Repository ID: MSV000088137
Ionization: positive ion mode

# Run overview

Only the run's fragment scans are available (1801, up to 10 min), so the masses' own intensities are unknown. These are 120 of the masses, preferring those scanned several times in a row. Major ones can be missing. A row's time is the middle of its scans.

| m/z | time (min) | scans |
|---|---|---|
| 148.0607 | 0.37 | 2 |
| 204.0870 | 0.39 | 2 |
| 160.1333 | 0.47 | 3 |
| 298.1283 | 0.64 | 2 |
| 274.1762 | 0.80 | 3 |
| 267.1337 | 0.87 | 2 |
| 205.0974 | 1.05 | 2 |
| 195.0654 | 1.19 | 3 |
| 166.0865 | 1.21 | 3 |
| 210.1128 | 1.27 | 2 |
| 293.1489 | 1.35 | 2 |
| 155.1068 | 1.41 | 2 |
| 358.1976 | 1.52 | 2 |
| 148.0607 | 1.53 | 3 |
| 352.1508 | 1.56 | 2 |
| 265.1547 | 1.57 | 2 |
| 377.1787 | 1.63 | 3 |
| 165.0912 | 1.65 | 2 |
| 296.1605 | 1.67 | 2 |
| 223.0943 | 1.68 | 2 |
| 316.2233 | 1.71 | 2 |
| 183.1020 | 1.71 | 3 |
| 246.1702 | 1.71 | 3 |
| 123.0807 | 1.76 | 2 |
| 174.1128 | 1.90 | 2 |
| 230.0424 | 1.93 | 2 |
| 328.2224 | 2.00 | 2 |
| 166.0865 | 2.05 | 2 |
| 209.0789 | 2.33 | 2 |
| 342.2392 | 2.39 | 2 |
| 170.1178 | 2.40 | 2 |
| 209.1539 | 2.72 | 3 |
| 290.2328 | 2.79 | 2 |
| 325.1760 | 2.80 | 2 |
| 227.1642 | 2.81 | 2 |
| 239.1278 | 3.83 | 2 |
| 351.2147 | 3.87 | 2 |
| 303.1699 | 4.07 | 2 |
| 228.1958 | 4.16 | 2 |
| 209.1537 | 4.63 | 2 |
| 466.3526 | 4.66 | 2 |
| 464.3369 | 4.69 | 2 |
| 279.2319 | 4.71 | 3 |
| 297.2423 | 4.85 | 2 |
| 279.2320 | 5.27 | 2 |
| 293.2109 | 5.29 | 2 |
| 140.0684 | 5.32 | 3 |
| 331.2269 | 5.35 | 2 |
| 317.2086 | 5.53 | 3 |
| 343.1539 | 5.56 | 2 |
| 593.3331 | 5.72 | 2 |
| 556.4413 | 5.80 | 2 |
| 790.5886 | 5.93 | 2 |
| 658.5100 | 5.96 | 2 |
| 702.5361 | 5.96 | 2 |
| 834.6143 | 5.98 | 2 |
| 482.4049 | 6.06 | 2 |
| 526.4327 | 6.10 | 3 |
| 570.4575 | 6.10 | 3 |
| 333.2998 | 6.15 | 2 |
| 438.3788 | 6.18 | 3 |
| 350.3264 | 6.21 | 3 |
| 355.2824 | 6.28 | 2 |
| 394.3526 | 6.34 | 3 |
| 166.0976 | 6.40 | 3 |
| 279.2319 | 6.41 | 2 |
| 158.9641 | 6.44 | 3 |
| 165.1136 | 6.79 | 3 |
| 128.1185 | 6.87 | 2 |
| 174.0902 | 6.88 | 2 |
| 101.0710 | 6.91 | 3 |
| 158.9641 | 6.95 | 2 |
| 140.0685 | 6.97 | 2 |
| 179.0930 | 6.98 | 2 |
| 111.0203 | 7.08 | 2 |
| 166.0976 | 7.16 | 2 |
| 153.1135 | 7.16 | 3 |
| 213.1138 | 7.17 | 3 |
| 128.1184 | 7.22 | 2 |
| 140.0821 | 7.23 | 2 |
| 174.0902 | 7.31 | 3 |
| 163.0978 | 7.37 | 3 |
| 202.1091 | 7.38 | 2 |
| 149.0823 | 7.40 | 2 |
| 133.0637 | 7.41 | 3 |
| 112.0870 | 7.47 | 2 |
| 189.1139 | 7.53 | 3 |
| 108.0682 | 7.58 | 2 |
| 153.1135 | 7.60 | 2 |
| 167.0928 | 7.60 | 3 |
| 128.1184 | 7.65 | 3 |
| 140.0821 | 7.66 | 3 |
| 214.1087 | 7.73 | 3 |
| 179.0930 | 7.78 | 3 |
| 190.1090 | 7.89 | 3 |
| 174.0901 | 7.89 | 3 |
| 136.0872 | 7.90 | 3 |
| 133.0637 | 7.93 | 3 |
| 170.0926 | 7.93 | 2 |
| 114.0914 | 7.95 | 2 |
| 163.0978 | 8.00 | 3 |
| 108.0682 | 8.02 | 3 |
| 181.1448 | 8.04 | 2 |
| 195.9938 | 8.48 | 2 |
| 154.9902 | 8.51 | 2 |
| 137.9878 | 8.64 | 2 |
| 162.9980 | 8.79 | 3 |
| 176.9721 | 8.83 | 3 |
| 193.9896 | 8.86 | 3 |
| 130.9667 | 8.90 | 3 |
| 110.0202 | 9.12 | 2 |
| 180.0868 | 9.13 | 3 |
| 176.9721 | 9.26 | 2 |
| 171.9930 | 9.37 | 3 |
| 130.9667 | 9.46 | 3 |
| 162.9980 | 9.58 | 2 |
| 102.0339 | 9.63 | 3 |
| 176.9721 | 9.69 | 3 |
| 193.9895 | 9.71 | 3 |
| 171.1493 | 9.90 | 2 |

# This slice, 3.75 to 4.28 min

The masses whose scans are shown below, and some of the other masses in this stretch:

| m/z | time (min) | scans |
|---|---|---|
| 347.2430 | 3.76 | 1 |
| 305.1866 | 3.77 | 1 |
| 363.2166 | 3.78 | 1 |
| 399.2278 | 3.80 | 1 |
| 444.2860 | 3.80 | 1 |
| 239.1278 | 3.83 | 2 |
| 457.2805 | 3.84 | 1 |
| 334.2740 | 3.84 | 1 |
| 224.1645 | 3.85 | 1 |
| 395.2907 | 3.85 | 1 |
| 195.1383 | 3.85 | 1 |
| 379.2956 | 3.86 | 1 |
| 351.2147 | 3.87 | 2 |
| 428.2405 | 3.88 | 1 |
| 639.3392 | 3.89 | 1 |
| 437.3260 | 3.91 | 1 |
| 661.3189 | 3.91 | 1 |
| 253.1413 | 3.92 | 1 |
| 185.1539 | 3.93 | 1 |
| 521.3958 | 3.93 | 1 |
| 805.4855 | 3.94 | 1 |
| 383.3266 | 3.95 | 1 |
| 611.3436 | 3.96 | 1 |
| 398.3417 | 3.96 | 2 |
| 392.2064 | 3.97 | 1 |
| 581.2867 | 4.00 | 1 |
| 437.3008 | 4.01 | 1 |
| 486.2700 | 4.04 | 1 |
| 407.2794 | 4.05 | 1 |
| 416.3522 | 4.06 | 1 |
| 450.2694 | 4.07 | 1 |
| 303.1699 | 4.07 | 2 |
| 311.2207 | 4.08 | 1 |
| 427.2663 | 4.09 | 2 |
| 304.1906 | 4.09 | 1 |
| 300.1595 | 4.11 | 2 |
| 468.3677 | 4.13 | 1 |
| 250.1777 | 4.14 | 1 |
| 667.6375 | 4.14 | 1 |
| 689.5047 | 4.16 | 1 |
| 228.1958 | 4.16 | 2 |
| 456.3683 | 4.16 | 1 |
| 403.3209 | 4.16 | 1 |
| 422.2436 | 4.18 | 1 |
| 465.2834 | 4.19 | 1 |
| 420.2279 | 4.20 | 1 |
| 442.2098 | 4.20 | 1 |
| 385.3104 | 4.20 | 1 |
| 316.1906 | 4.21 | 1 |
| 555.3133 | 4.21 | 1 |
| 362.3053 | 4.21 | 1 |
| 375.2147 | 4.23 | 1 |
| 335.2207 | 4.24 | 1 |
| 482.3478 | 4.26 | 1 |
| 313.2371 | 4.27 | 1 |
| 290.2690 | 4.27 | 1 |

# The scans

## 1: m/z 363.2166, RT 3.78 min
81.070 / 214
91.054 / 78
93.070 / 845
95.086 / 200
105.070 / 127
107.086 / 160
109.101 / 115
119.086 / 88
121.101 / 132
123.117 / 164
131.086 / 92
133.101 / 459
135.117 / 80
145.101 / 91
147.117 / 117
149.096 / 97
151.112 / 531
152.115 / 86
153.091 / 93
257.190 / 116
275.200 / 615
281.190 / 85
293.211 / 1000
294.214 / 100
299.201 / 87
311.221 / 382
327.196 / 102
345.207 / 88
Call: Ion C21H31O5+, likely [M+H]+ of C21H30O5; structure open.
Ranked candidates for C21H30O5 [M+H]+: CC(=CCCC1C(=O)OC2OC21)CC(O)CC(C)CCCc1ccoc1, p=0.08 | CC(=CCCC12CC(=O)OC1O2)CC(O)CC(C)CCCc1ccoc1, p=0.04 | CC(=CCCc1ccoc1)CC(O)CC(C)CCCC1=CC(=O)OC1O, p=0.03 | other, p=0.85
Peak formulas, by exact mass: 81.070 = C6H9+ | 91.054 = C7H7+ | 93.070 = C7H9+ | 95.086 = C7H11+ | 105.070 = C8H9+ | 107.086 = C8H11+ | 109.101 = C8H13+ | 119.086 = C9H11+ | 121.101 = C9H13+ | 123.117 = C9H15+ | 131.086 = C10H11+ | 133.101 = C10H13+ | 135.117 = C10H15+ | 145.101 = C11H13+ | 147.117 = C11H15+ | 149.096 = C10H13O+ | 151.112 = C10H15O+ | 153.091 = C9H13O2+ | 257.190 = C18H25O+ (C3H6O4 lost) | 275.200 = C18H27O2+ (C3H4O3 lost) | 281.190 = C20H25O+ | 293.211 = C18H29O3+ (C3H2O2 lost) | 299.201 = C20H27O2+ (CH2O2 + H2O lost) | 327.196 = C21H27O3+ (2 H2O lost) | 345.207 = C21H29O4+ (H2O lost)

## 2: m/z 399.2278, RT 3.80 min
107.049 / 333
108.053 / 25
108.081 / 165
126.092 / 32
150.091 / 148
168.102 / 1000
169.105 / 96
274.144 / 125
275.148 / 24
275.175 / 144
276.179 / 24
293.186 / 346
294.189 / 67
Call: Tentative composition C23H31N2O4+.
Peak formulas, by exact mass: 107.049 = C7H7O+ | 108.081 = C7H10N+ | 150.091 = C9H12NO+ | 168.102 = C9H14NO2+ | 274.144 = C16H20NO3+ (C7H11NO lost) | 275.175 = C16H23N2O2+ (C7H8O2 lost) | 293.186 = C16H25N2O3+ (C7H6O lost)

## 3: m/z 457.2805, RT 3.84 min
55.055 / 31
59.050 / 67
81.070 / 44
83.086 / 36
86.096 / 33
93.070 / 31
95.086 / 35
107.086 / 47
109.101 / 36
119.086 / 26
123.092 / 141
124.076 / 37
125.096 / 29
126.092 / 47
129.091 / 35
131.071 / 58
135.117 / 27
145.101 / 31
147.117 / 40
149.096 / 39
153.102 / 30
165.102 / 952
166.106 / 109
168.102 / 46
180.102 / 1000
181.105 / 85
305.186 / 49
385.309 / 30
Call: Tentative composition C25H37N4O4+.
Peak formulas, by exact mass: 59.050 = C3H7O+ | 81.070 = C6H9+ | 107.086 = C8H11+ | 123.092 = C7H11N2+ | 126.092 = C7H12NO+ | 131.071 = C6H11O3+ | 147.117 = C11H15+ | 165.102 = C9H13N2O+ | 168.102 = C9H14NO2+ | 180.102 = C10H14NO2+ | 305.186 = C17H25N2O3+ (C8H12N2O lost)

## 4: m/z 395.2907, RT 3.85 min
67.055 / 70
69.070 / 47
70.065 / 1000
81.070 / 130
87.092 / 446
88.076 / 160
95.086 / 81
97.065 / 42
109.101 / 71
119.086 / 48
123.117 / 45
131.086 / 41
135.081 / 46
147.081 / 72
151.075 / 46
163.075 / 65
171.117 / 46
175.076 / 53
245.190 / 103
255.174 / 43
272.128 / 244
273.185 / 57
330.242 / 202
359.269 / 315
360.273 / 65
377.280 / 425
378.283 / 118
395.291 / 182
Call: Ion C22H39N2O4+, likely [M+H]+ of C22H38N2O4; structure open.
Peak formulas, by exact mass: 67.055 = C5H7+ | 69.070 = C5H9+ | 70.065 = C4H8N+ | 81.070 = C6H9+ | 87.092 = C4H11N2+ | 88.076 = C4H10NO+ | 95.086 = C7H11+ | 97.065 = C6H9O+ | 109.101 = C8H13+ | 119.086 = C9H11+ | 123.117 = C9H15+ | 131.086 = C10H11+ | 135.081 = C9H11O+ | 147.081 = C10H11O+ | 151.075 = C9H11O2+ | 163.075 = C10H11O2+ | 171.117 = C13H15+ | 175.076 = C11H11O2+ | 245.190 = C17H25O+ (C5H14N2O3 lost) | 330.242 = C21H32NO2+ | 359.269 = C22H35N2O2+ (2 H2O lost) | 377.280 = C22H37N2O3+ (H2O lost) | 395.291 = precursor

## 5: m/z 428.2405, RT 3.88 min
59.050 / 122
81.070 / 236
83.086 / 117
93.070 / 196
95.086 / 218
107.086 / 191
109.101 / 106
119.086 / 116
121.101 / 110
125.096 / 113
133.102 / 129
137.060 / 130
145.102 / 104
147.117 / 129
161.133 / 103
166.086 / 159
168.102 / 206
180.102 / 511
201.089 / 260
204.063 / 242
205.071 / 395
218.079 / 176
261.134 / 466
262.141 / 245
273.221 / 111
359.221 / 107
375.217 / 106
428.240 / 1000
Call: Fragments with one fitting formula: 161.133 C12H17+, 147.117 C11H15+, 145.102 C11H13+, 133.102 C10H13+, 125.096 C8H13O+, 121.101 C9H13+, 119.086 C9H11+, 109.101 C8H13+, 107.086 C8H11+, 95.086 C7H11+, 93.070 C7H9+, 83.086 C6H11+, 81.070 C6H9+, 59.050 C3H7O+. Ranked ion formulas (unconfirmed): C18H39NO8P+, score 0.12.

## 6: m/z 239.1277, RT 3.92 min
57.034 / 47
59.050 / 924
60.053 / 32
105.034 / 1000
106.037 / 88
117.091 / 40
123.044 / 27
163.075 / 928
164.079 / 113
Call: Ion C13H19O4+, likely [M+H]+ of C13H18O4; structure open. Class: Benzene and substituted derivatives.
Ranked candidates for C13H18O4 [M+H]+: 1-(1-hydroxypropan-2-yloxy)propan-2-yl benzoate, CC(CO)OCC(C)OC(=O)c1ccccc1, p=0.05 | 3-(3-hydroxypropoxy)propyl benzoate, O=C(OCCCOCCCO)c1ccccc1, p=0.04 | 1-(2-hydroxypropoxy)propan-2-yl benzoate, CC(O)COCC(C)OC(=O)c1ccccc1, p=0.03 | other, p=0.88
Peak formulas, by exact mass: 57.034 = C3H5O+ (C10H14O3 lost) | 59.050 = C3H7O+ (C10H12O3 lost) | 105.034 = C7H5O+ (C6H14O3 lost) | 163.075 = C10H11O2+ (C3H8O2 lost)

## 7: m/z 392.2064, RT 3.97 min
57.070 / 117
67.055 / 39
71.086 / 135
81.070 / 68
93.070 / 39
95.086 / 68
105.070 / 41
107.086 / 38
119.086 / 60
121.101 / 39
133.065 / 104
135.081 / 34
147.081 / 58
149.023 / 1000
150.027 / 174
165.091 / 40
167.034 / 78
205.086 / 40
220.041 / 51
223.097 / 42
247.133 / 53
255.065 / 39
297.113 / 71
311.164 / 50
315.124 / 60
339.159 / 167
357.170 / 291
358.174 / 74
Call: Ion C21H30NO6+, likely [M+NH4]+ of C21H26O6; structure open.
Peak formulas, by exact mass: 57.070 = C4H9+ | 71.086 = C5H11+ | 81.070 = C6H9+ | 95.086 = C7H11+ | 105.070 = C8H9+ | 119.086 = C9H11+ | 133.065 = C9H9O+ | 147.081 = C10H11O+ | 149.023 = C8H5O3+ | 165.091 = C10H13O2+ | 167.034 = C8H7O4+ | 223.097 = C12H15O4+ (C9H15NO2 lost) | 247.133 = C15H19O3+ (C6H11NO3 lost) | 297.113 = C18H17O4+ | 311.164 = C20H23O3+ | 315.124 = C18H19O5+ | 339.159 = C21H23O4+ (2 H2O + NH3 lost) | 357.170 = C21H25O5+ (H2O + NH3 lost)

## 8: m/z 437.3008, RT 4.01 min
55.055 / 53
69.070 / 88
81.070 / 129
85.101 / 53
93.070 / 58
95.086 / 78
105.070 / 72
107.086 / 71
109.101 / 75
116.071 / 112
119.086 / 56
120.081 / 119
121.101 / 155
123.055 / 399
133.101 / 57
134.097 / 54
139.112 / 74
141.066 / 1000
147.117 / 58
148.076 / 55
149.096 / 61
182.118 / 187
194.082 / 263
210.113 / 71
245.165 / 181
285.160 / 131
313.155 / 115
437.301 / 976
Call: Tentative composition C24H41N2O5+.
Peak formulas, by exact mass: 55.055 = C4H7+ | 69.070 = C5H9+ | 81.070 = C6H9+ | 85.101 = C6H13+ | 93.070 = C7H9+ | 95.086 = C7H11+ | 105.070 = C8H9+ | 107.086 = C8H11+ | 109.101 = C8H13+ | 116.071 = C5H10NO2+ | 119.086 = C9H11+ | 120.081 = C8H10N+ | 121.101 = C9H13+ | 123.055 = C6H7N2O+ | 133.101 = C10H13+ | 134.097 = C9H12N+ | 139.112 = C9H15O+ | 141.066 = C6H9N2O2+ | 147.117 = C11H15+ | 148.076 = C9H10NO+ | 149.096 = C10H13O+ | 182.118 = C10H16NO2+ | 194.082 = C10H12NO3+ | 210.113 = C11H16NO3+ | 245.165 = C15H21N2O+ (C9H20O4 lost) | 437.301 = precursor

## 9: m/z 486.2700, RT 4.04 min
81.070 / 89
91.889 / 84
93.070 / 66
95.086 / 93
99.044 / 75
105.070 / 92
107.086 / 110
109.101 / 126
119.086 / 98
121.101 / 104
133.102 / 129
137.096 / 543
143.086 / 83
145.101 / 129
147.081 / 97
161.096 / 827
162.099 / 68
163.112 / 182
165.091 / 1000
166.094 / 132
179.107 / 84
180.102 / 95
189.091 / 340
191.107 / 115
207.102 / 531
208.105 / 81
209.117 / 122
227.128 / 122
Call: Ion C24H40NO9+, likely [M+NH4]+ of C24H36O9; structure open.
Peak formulas, by exact mass: 81.070 = C6H9+ | 93.070 = C7H9+ | 95.086 = C7H11+ | 99.044 = C5H7O2+ | 105.070 = C8H9+ | 107.086 = C8H11+ | 109.101 = C8H13+ | 119.086 = C9H11+ | 121.101 = C9H13+ | 133.102 = C10H13+ | 137.096 = C9H13O+ | 143.086 = C11H11+ | 145.101 = C11H13+ | 147.081 = C10H11O+ | 161.096 = C11H13O+ | 163.112 = C11H15O+ | 165.091 = C10H13O2+ | 179.107 = C11H15O2+ | 180.102 = C10H14NO2+ | 189.091 = C12H13O2+ | 191.107 = C12H15O2+ | 207.102 = C12H15O3+ | 209.117 = C12H17O3+ | 227.128 = C12H19O4+

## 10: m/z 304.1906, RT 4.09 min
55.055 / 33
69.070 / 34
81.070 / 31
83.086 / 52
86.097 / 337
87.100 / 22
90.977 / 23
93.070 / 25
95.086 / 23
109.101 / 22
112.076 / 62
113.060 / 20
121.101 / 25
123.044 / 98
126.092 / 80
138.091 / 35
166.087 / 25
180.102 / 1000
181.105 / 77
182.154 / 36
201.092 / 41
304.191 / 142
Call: Ion formula C18H26NO3+; adduct and structure open.
Peak formulas, by exact mass: 83.086 = C6H11+ | 86.097 = C5H12N+ | 112.076 = C6H10NO+ (C12H16O2 lost) | 123.044 = C7H7O2+ (C11H19NO lost) | 126.092 = C7H12NO+ (C11H14O2 lost) | 180.102 = C10H14NO2+ (C8H12O lost) | 201.092 = C13H13O2+ (C5H13NO lost) | 304.191 = precursor

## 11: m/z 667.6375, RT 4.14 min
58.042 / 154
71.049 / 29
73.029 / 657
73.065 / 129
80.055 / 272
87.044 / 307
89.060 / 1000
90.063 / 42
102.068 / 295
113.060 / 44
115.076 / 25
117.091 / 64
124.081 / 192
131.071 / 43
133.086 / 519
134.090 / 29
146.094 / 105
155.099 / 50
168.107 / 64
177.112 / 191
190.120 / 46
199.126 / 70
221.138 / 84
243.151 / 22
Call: Fragments with one fitting formula: 133.086 C6H13O3+, 117.091 C6H13O2+, 89.060 C4H9O2+, 87.044 C4H7O2+, 73.065 C4H9O+, 73.029 C3H5O2+.

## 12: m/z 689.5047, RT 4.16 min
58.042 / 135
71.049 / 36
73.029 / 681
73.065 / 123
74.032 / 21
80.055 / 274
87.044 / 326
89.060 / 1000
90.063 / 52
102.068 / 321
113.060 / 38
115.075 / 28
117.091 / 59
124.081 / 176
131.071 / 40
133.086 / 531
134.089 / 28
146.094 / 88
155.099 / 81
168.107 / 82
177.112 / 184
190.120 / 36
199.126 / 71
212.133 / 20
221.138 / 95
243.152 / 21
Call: Fragments with one fitting formula: 133.086 C6H13O3+, 117.091 C6H13O2+, 89.060 C4H9O2+, 87.044 C4H7O2+, 73.065 C4H9O+, 73.029 C3H5O2+.

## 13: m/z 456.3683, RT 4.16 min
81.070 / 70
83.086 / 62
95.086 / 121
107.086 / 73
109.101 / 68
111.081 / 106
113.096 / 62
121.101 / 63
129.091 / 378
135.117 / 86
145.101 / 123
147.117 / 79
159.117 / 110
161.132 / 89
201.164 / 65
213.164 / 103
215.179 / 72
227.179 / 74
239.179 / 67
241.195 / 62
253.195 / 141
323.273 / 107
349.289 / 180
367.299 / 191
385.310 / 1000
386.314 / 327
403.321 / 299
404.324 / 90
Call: Tentatively CC(O)C(O)CCC(C)C1CCC2C3C(O)CC4CC(O)CCC4(C)C3CC(O)C12C or a related isomer (C26H46O5, [M+NH4]+).
Ranked candidates for C26H46O5 [M+NH4]+: CC(O)C(O)CCC(C)C1CCC2C3C(O)CC4CC(O)CCC4(C)C3CC(O)C12C, p=0.22 | CC(CCC(O)CCO)C1CCC2C3C(O)CC4CC(O)CCC4(C)C3CC(O)C12C, p=0.13 | other, p=0.65
Peak formulas, by exact mass: 81.070 = C6H9+ | 83.086 = C6H11+ | 95.086 = C7H11+ | 107.086 = C8H11+ | 109.101 = C8H13+ | 111.081 = C7H11O+ | 113.096 = C7H13O+ | 121.101 = C9H13+ | 129.091 = C7H13O2+ | 135.117 = C10H15+ | 145.101 = C11H13+ | 147.117 = C11H15+ | 159.117 = C12H15+ | 161.132 = C12H17+ | 201.164 = C15H21+ | 213.164 = C16H21+ | 215.179 = C16H23+ | 227.179 = C17H23+ | 239.179 = C18H23+ | 241.195 = C18H25+ | 323.273 = C24H35+ | 367.299 = C26H39O+ | 385.310 = C26H41O2+ | 403.321 = C26H43O3+ (2 H2O + NH3 lost)

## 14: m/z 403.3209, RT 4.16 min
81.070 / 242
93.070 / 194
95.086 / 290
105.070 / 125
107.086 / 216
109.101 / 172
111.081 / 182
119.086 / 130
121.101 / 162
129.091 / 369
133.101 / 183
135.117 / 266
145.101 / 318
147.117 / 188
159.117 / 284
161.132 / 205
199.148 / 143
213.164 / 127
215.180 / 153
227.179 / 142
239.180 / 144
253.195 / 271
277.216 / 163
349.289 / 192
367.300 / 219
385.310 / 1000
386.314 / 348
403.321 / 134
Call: Comes out with scan 13, and together they fit one molecule, C26H46O5, as [M+NH4]+ there and [M+H-2H2O]+ here. So this ion is probably C26H43O3+.
Peak formulas, by exact mass: 81.070 = C6H9+ | 93.070 = C7H9+ | 95.086 = C7H11+ | 105.070 = C8H9+ | 107.086 = C8H11+ | 109.101 = C8H13+ | 111.081 = C7H11O+ | 119.086 = C9H11+ | 121.101 = C9H13+ | 129.091 = C7H13O2+ | 133.101 = C10H13+ | 135.117 = C10H15+ | 145.101 = C11H13+ | 147.117 = C11H15+ | 159.117 = C12H15+ | 161.132 = C12H17+ | 199.148 = C15H19+ | 213.164 = C16H21+ (C10H22O3 lost) | 215.180 = C16H23+ (C10H20O3 lost) | 227.179 = C17H23+ (C9H20O3 lost) | 277.216 = C18H29O2+ (C8H14O lost) | 349.289 = C26H37+ (3 H2O lost) | 367.300 = C26H39O+ (2 H2O lost) | 385.310 = C26H41O2+ (H2O lost) | 403.321 = precursor

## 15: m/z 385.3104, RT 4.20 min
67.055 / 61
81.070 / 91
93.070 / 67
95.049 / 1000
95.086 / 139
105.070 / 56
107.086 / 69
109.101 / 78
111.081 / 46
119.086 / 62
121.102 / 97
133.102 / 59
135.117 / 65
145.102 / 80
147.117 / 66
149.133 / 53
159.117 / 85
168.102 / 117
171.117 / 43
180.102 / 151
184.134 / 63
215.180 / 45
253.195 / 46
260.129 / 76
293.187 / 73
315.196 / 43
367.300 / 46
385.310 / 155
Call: Ion formula C26H41O2+; adduct and structure open.
Peak formulas, by exact mass: 67.055 = C5H7+ | 81.070 = C6H9+ | 93.070 = C7H9+ | 95.049 = C6H7O+ | 95.086 = C7H11+ | 105.070 = C8H9+ | 107.086 = C8H11+ | 109.101 = C8H13+ | 111.081 = C7H11O+ | 119.086 = C9H11+ | 121.102 = C9H13+ | 133.102 = C10H13+ | 135.117 = C10H15+ | 145.102 = C11H13+ | 147.117 = C11H15+ | 149.133 = C11H17+ | 159.117 = C12H15+ | 171.117 = C13H15+ | 215.180 = C16H23+ (C10H18O2 lost) | 253.195 = C19H25+ (C7H16O2 lost) | 367.300 = C26H39O+ (H2O lost) | 385.310 = precursor

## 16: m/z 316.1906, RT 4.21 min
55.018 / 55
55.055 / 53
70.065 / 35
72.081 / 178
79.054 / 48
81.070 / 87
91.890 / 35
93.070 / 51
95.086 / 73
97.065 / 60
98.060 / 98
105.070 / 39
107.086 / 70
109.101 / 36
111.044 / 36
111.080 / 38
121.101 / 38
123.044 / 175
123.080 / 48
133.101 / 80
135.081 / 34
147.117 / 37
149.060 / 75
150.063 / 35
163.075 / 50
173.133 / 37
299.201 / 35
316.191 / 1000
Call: Tentative composition C19H26NO3+.
Ranked candidates for C19H25NO3 [M+H]+: solanapyrone L, CC1CCCC2C=CC(C)C(C)(c3cc(O)c(C=N)c(=O)o3)C12, p=0.14 | CC1CCCC2C=CC(C)C(C)(C3=CC(=O)C(=CN)C(=O)O3)C12, p=0.04 | other, p=0.82
Peak formulas, by exact mass: 55.018 = C3H3O+ | 55.055 = C4H7+ | 70.065 = C4H8N+ | 72.081 = C4H10N+ | 79.054 = C6H7+ | 81.070 = C6H9+ | 93.070 = C7H9+ | 95.086 = C7H11+ | 97.065 = C6H9O+ | 98.060 = C5H8NO+ | 105.070 = C8H9+ | 107.086 = C8H11+ | 109.101 = C8H13+ | 111.044 = C6H7O2+ | 111.080 = C7H11O+ | 121.101 = C9H13+ (C10H13NO3 lost) | 123.044 = C7H7O2+ (C12H19NO lost) | 123.080 = C8H11O+ (C11H15NO2 lost) | 133.101 = C10H13+ (C9H13NO3 lost) | 135.081 = C9H11O+ (C10H15NO2 lost) | 147.117 = C11H15+ (C8H11NO3 lost) | 149.060 = C9H9O2+ (C10H17NO lost) | 163.075 = C10H11O2+ (C9H15NO lost) | 173.133 = C13H17+ (C6H9NO3 lost) | 316.191 = precursor

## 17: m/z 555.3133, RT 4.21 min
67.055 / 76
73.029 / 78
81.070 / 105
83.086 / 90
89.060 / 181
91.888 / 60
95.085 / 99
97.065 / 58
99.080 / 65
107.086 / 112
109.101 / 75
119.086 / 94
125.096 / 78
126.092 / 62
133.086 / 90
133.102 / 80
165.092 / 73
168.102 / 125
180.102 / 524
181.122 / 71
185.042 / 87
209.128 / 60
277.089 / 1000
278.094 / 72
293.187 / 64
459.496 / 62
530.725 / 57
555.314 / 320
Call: Ion C27H48NaO10+, likely [M+Na]+ of C27H48O10; structure open. A better scan would help confirm this.
Peak formulas, by exact mass: 67.055 = C5H7+ | 73.029 = C3H5O2+ | 81.070 = C6H9+ | 83.086 = C6H11+ | 89.060 = C4H9O2+ | 95.085 = C7H11+ | 97.065 = C6H9O+ | 99.080 = C6H11O+ | 107.086 = C8H11+ | 109.101 = C8H13+ | 119.086 = C9H11+ | 125.096 = C8H13O+ | 133.086 = C6H13O3+ | 133.102 = C10H13+ | 165.092 = C10H13O2+ | 181.122 = C11H17O2+ | 185.042 = C6H10NaO5+ | 277.089 = C9H18NaO8+ | 555.314 = precursor

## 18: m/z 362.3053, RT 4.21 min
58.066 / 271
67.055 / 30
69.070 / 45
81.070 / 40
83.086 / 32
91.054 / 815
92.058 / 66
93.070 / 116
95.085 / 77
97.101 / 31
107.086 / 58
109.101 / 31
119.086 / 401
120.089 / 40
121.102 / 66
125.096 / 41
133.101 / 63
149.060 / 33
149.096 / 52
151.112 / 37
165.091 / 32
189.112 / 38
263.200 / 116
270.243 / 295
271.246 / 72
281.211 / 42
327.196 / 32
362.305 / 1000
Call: Ion C23H40NO2+, likely [M]+ of C23H40NO2; structure open.
Ranked candidates for C23H40NO2 [M]+: C[N+](C)(CCCCCCCCCCCCCC(=O)O)Cc1ccccc1, p=0.47 | other, p=0.53
Peak formulas, by exact mass: 58.066 = C3H8N+ | 69.070 = C5H9+ | 81.070 = C6H9+ | 91.054 = C7H7+ | 93.070 = C7H9+ | 95.085 = C7H11+ | 107.086 = C8H11+ | 119.086 = C9H11+ | 121.102 = C9H13+ | 125.096 = C8H13O+ | 133.101 = C10H13+ | 149.060 = C9H9O2+ | 149.096 = C10H13O+ | 151.112 = C10H15O+ | 263.200 = C17H27O2+ (C6H13N lost) | 270.243 = C16H32NO2+ (C7H8 lost) | 362.305 = precursor

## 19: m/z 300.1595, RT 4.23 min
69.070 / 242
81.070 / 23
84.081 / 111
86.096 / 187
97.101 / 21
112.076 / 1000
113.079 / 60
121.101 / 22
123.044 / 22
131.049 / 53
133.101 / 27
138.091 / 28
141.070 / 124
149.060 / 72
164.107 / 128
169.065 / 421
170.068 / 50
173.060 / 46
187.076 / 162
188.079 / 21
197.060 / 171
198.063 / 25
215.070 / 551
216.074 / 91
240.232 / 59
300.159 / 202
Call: Ion C18H22NO3+, likely [M+H]+ of C18H21NO3; structure open.
Ranked candidates for C18H21NO3 [M+H]+: O=C(C=CC=CC=Cc1ccc(O)c(O)c1)N1CCCCC1, p=0.45 | O=C(CC=CC=Cc1ccc2c(c1)OCO2)N1CCCCC1, p=0.09 | other, p=0.46
Peak formulas, by exact mass: 69.070 = C5H9+ | 84.081 = C5H10N+ | 86.096 = C5H12N+ | 112.076 = C6H10NO+ (C12H12O2 lost) | 131.049 = C9H7O+ (C9H15NO2 lost) | 141.070 = C11H9+ (C7H13NO3 lost) | 149.060 = C9H9O2+ (C9H13NO lost) | 164.107 = C10H14NO+ (C8H8O2 lost) | 169.065 = C12H9O+ (C6H13NO2 lost) | 173.060 = C11H9O2+ (C7H13NO lost) | 187.076 = C12H11O2+ (C6H11NO lost) | 197.060 = C13H9O2+ (C5H13NO lost) | 215.070 = C13H11O3+ (C5H11N lost) | 300.159 = precursor

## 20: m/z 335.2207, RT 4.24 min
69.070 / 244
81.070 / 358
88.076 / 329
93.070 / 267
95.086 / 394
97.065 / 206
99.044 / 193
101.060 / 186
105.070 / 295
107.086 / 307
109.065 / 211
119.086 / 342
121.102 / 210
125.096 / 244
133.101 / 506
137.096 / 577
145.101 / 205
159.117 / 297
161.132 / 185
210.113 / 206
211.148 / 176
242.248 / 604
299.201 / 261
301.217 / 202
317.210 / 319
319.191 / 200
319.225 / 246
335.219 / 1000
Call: Tentative composition C20H31O4+. This spectrum alone may not be enough to confirm it.
Peak formulas, by exact mass: 69.070 = C5H9+ | 81.070 = C6H9+ | 93.070 = C7H9+ | 95.086 = C7H11+ | 97.065 = C6H9O+ | 99.044 = C5H7O2+ | 101.060 = C5H9O2+ | 105.070 = C8H9+ | 107.086 = C8H11+ | 109.065 = C7H9O+ | 119.086 = C9H11+ | 121.102 = C9H13+ | 125.096 = C8H13O+ | 133.101 = C10H13+ | 137.096 = C9H13O+ (C11H18O3 lost) | 145.101 = C11H13+ (C9H18O4 lost) | 159.117 = C12H15+ (C8H16O4 lost) | 161.132 = C12H17+ (C8H14O4 lost) | 299.201 = C20H27O2+ (2 H2O lost) | 317.210 = C20H29O3+ (H2O lost) | 319.191 = C19H27O4+ (CH4 lost) | 335.219 = precursor

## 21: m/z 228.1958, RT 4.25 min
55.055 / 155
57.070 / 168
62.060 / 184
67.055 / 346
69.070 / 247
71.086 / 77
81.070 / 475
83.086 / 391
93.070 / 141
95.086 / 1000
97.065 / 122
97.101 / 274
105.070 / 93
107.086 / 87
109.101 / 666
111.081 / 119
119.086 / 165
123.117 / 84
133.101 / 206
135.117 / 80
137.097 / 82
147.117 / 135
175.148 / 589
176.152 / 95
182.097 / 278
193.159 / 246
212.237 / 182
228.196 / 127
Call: Ion formula C13H26NO2+; adduct and structure open.
Peak formulas, by exact mass: 55.055 = C4H7+ (C9H19NO2 lost) | 57.070 = C4H9+ (C9H17NO2 lost) | 62.060 = C2H8NO+ (C11H18O lost) | 67.055 = C5H7+ (C8H19NO2 lost) | 69.070 = C5H9+ (C8H17NO2 lost) | 71.086 = C5H11+ (C8H15NO2 lost) | 81.070 = C6H9+ (C7H17NO2 lost) | 83.086 = C6H11+ (C7H15NO2 lost) | 93.070 = C7H9+ | 95.086 = C7H11+ (C6H15NO2 lost) | 97.065 = C6H9O+ (C7H17NO lost) | 97.101 = C7H13+ (C6H13NO2 lost) | 105.070 = C8H9+ | 107.086 = C8H11+ | 109.101 = C8H13+ (C5H13NO2 lost) | 111.081 = C7H11O+ (C6H15NO lost) | 119.086 = C9H11+ | 123.117 = C9H15+ (C4H11NO2 lost) | 133.101 = C10H13+ | 135.117 = C10H15+ | 147.117 = C11H15+ | 175.148 = C13H19+ (2 H2O + NH3 lost) | 193.159 = C13H21O+ (H2O + NH3 lost) | 228.196 = precursor

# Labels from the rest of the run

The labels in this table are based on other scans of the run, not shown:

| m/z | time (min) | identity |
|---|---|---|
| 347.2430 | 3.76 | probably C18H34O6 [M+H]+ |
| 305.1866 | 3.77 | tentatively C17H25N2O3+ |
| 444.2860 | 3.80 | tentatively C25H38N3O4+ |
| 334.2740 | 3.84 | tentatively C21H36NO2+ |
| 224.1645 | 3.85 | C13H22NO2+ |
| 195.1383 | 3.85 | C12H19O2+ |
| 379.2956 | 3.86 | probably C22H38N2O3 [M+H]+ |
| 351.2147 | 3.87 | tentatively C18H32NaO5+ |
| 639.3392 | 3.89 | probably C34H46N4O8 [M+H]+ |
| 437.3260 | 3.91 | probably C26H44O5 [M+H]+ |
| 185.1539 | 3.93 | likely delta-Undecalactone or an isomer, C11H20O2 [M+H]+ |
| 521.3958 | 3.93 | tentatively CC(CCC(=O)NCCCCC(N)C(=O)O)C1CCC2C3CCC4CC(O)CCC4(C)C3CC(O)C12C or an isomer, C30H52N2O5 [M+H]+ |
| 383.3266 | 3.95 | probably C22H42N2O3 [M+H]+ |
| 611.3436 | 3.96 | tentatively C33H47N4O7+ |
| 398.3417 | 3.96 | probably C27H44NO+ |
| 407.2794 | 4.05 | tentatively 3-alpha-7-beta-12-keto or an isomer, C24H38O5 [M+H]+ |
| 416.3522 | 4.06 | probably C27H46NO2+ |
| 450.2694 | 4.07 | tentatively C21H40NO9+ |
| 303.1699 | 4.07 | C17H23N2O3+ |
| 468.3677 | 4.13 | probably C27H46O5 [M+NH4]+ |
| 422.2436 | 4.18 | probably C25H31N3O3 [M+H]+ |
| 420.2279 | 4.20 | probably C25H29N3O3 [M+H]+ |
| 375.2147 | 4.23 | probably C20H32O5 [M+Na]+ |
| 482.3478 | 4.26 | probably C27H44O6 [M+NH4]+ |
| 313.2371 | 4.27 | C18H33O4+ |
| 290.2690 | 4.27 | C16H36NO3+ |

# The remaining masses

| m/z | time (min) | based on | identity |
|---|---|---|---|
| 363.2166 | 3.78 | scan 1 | probably C21H30O5 [M+H]+ |
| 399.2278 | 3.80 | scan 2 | tentatively C23H31N2O4+ |
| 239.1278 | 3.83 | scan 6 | probably C13H18O4 [M+H]+ |
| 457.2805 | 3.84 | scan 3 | tentatively C25H37N4O4+ |
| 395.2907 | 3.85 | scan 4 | probably C22H38N2O4 [M+H]+ |
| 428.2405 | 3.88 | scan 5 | unlabelled |
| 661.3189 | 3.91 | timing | probably [M+Na]+ of the molecule that gives 639.3392 (C34H46N4O8) |
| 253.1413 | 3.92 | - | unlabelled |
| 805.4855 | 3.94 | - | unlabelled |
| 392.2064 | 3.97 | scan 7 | probably C21H26O6 [M+NH4]+ |
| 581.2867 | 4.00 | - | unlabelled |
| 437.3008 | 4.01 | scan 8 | tentatively C24H41N2O5+ |
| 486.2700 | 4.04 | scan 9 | probably C24H36O9 [M+NH4]+ |
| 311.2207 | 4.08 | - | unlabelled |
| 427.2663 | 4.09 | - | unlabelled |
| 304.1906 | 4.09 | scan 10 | C18H26NO3+ |
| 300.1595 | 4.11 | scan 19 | probably C18H21NO3 [M+H]+ |
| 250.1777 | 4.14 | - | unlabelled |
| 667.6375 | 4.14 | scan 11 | unlabelled |
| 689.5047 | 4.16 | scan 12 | unlabelled |
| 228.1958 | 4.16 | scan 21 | C13H26NO2+ |
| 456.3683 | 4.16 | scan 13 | tentatively CC(O)C(O)CCC(C)C1CCC2C3C(O)CC4CC(O)CCC4(C)C3CC(O)C12C or an isomer, C26H46O5 [M+NH4]+ |
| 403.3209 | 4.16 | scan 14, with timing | probably [M+H-2H2O]+ of the molecule that gives 456.3683 (C26H46O5) |
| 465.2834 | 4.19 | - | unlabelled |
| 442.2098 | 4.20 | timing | probably [M+Na]+ of the molecule that gives 420.2279 (C25H29N3O3) |
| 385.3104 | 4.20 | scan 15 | C26H41O2+ |
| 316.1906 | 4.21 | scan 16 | tentatively C19H26NO3+ |
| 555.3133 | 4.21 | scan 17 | probably C27H48O10 [M+Na]+ |
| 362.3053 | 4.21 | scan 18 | probably C23H40NO2 [M]+ |
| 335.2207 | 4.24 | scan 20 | tentatively C20H31O4+ |

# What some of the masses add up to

- At 3.89 min, 2 masses probably come from one molecule, C34H46N4O8: 639.3392 [M+H]+ and 661.3189 [M+Na]+.
- At 4.16 min, 2 masses probably come from one molecule, tentatively CC(O)C(O)CCC(C)C1CCC2C3C(O)CC4CC(O)CCC4(C)C3CC(O)C12C or an isomer (C26H46O5): 456.3683 [M+NH4]+ and 403.3209 [M+H-2H2O]+.
- At 4.20 min, 2 masses probably come from one molecule, C25H29N3O3: 420.2279 [M+H]+ and 442.2098 [M+Na]+.